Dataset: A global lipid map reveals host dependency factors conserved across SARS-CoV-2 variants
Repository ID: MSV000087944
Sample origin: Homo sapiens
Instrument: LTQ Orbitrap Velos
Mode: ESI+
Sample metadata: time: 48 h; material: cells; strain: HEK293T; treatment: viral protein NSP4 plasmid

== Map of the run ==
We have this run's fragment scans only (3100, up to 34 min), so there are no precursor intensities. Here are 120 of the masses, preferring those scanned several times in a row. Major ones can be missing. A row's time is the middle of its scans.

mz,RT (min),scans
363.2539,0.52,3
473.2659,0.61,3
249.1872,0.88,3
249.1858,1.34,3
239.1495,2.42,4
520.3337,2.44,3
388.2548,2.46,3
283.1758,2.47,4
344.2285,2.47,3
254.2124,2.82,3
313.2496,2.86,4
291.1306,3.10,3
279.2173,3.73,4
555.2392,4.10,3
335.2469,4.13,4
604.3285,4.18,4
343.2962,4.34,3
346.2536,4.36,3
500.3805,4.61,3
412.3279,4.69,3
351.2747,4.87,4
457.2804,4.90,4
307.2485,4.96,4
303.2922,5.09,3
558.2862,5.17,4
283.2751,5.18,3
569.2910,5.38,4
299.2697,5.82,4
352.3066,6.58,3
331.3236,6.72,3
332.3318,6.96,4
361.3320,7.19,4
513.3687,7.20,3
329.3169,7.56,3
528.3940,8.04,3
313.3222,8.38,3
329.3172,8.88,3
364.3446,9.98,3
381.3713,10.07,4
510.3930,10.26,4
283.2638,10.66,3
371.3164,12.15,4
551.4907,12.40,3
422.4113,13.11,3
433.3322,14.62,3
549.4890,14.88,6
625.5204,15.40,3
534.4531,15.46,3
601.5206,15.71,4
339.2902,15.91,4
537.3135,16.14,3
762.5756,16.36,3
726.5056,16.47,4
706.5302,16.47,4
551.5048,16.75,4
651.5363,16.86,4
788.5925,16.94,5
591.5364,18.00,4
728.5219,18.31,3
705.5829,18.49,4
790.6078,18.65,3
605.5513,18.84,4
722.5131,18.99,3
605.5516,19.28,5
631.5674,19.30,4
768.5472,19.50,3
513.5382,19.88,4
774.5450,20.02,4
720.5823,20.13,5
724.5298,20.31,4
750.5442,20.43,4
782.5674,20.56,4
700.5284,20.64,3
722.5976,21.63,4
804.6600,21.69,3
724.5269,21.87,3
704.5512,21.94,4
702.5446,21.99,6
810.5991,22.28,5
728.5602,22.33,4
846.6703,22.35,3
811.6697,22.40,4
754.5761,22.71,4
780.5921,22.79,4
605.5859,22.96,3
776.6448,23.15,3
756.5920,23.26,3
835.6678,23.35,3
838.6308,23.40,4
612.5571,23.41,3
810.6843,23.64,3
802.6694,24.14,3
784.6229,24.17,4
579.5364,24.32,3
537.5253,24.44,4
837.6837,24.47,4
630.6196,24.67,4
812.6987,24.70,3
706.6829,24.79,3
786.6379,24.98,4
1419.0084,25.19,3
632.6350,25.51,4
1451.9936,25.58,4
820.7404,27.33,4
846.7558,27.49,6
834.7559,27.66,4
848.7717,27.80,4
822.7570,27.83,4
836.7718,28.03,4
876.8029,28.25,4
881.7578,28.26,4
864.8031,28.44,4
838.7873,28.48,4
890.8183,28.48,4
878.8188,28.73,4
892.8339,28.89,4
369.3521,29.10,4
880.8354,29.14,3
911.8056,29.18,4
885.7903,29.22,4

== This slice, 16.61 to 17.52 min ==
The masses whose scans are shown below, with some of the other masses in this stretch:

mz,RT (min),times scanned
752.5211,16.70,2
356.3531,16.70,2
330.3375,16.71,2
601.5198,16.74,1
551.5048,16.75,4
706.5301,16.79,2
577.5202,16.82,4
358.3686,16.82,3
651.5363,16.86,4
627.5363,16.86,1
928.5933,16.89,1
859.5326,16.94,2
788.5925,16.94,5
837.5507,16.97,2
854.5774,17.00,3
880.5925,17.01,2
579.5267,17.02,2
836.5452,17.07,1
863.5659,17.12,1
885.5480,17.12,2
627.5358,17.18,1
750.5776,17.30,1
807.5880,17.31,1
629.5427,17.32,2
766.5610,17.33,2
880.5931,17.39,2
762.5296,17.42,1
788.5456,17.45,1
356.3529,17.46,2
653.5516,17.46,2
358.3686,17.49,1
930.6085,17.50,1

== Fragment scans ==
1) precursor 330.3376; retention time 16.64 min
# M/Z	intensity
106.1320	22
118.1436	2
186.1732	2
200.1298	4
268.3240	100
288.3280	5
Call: Best ion formula, uncertain: C20H44NO2+. Much of the strong signal is not assigned to this ion.

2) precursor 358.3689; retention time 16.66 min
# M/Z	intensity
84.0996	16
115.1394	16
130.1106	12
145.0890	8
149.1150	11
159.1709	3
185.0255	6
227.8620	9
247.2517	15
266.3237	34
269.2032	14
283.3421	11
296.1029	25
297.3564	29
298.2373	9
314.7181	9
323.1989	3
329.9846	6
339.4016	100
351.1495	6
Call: Best ion formula, uncertain: C22H48NO2+.

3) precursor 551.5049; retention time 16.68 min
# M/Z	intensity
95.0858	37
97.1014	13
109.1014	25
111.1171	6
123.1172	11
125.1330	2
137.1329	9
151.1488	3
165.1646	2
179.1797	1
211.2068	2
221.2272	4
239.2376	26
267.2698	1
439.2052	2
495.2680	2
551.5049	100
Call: Composition C35H67O4+; not identified further.
Assigned peaks:
95.0858 = C7H11+
97.1014 = C7H13+
109.1014 = C8H13+
111.1171 = C8H15+
123.1172 = C9H15+
125.1330 = C9H17+
137.1329 = C10H17+
151.1488 = C11H19+
165.1646 = C12H21+
211.2068 = C14H27O+
221.2272 = C16H29+
239.2376 = C16H31O+
551.5049 = C35H67O4+ precursor

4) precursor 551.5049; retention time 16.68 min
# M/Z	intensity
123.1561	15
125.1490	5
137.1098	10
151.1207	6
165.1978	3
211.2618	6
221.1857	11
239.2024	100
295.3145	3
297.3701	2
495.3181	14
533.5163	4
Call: Best ion formula, uncertain: C35H67O4+.

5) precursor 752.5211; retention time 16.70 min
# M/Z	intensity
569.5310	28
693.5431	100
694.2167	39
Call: Composition C40H76NNaO8P+; not identified further. A better scan would help confirm this. Much of the strong signal is not assigned to this ion.

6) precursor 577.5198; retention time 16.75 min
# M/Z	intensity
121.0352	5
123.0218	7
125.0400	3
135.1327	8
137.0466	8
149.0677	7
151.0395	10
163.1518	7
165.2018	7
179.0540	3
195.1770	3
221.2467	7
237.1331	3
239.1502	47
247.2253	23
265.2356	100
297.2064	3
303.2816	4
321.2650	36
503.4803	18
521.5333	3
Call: Best ion formula, uncertain: C37H69O4+. A better scan would help confirm this. Much of the strong signal is not assigned to this ion.

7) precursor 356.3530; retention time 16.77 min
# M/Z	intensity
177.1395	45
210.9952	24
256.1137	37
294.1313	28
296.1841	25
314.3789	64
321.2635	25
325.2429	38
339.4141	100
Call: Composition C22H46NO2+; not identified further. Much of the strong signal is not assigned to this ion.

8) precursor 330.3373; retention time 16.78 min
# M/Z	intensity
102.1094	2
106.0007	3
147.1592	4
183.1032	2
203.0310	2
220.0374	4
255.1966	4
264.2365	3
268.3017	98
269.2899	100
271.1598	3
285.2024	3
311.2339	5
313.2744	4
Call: Composition C20H44NO2+; not identified further. Much of the strong signal is not assigned to this ion.

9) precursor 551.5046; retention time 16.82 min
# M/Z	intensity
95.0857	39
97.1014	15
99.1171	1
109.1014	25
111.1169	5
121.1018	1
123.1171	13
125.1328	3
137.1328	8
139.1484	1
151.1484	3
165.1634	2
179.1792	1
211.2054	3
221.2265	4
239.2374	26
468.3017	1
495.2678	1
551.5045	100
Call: Composition C35H67O4+; not identified further. Likely class: Glycerolipids.
Assigned peaks:
95.0857 = C7H11+
97.1014 = C7H13+
109.1014 = C8H13+
111.1169 = C8H15+
123.1171 = C9H15+
125.1328 = C9H17+
137.1328 = C10H17+
151.1484 = C11H19+
211.2054 = C14H27O+
221.2265 = C16H29+
239.2374 = C16H31O+
551.5045 = C35H67O4+ precursor

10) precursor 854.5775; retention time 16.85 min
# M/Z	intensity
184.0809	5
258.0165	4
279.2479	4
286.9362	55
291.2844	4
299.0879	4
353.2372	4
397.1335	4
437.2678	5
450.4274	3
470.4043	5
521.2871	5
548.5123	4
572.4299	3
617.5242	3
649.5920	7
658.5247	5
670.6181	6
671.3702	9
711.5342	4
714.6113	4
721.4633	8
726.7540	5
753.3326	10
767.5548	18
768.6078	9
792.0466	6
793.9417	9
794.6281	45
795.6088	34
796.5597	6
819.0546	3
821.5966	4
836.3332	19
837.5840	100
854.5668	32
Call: Best ion formula, uncertain: C43H85NO13P+. A better scan would help confirm this. Much of the strong signal is not assigned to this ion.

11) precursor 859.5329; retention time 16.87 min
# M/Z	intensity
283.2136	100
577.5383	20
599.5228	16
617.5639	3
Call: Best ion formula, uncertain: C43H81NaO13P+. A better scan would help confirm this.

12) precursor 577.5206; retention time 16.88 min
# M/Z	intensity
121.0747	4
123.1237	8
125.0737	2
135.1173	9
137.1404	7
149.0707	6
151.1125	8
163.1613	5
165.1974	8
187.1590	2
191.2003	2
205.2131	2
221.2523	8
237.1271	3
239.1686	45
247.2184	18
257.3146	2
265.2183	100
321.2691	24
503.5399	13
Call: Composition C37H69O4+; not identified further. A better scan would help confirm this. Much of the strong signal is not assigned to this ion.

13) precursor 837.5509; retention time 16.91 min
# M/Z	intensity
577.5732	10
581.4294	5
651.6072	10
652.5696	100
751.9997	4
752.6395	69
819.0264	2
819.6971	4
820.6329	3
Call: Best ion formula, uncertain: C43H82O13P+. Another ion of the same compound would help confirm this.

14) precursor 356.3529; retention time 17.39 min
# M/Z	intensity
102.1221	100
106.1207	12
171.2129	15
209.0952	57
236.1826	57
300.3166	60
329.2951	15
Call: Composition C22H46NO2+; not identified further. Much of the strong signal is not assigned to this ion.

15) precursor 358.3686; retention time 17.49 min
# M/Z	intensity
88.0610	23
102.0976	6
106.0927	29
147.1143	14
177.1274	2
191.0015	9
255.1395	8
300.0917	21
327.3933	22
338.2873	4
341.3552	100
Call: Best ion formula, uncertain: C22H48NO2+. Much of the strong signal is not assigned to this ion.

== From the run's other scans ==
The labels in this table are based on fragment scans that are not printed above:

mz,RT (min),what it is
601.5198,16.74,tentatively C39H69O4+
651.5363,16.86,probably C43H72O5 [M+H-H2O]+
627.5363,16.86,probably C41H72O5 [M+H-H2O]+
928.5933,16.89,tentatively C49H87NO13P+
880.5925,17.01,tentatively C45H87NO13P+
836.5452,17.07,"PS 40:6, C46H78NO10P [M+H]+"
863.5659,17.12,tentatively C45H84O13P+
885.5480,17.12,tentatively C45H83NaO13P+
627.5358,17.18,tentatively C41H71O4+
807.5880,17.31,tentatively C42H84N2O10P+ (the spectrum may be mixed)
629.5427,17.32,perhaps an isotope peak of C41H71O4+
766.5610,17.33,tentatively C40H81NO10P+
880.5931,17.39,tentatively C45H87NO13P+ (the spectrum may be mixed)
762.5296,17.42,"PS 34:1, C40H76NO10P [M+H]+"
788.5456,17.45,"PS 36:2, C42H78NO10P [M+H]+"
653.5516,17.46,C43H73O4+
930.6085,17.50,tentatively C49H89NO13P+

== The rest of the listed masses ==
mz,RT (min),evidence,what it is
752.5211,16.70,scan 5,probably C40H76NNaO8P+ (the spectrum may be mixed)
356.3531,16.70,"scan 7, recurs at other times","probably C22H46NO2+ (the spectrum may be mixed) (perhaps background, or a peak's tail)"
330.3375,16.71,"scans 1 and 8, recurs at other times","tentatively C20H44NO2+ (the spectrum may be mixed) (perhaps background, or a peak's tail)"
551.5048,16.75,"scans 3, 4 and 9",C35H67O4+
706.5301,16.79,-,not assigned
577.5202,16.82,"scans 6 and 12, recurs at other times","tentatively C37H69O4+ (the spectrum may be mixed) (perhaps background, or a peak's tail)"
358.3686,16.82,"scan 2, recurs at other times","tentatively C22H48NO2+ (perhaps background, or a peak's tail)"
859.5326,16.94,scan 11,tentatively C43H81NaO13P+
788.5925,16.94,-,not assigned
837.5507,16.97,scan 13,tentatively C43H82O13P+
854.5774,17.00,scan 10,tentatively C43H85NO13P+ (the spectrum may be mixed)
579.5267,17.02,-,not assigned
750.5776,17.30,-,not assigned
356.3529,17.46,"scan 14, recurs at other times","probably C22H46NO2+ (the spectrum may be mixed) (perhaps background, or a peak's tail)"
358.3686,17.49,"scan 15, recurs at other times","tentatively C22H48NO2+ (the spectrum may be mixed) (perhaps background, or a peak's tail)"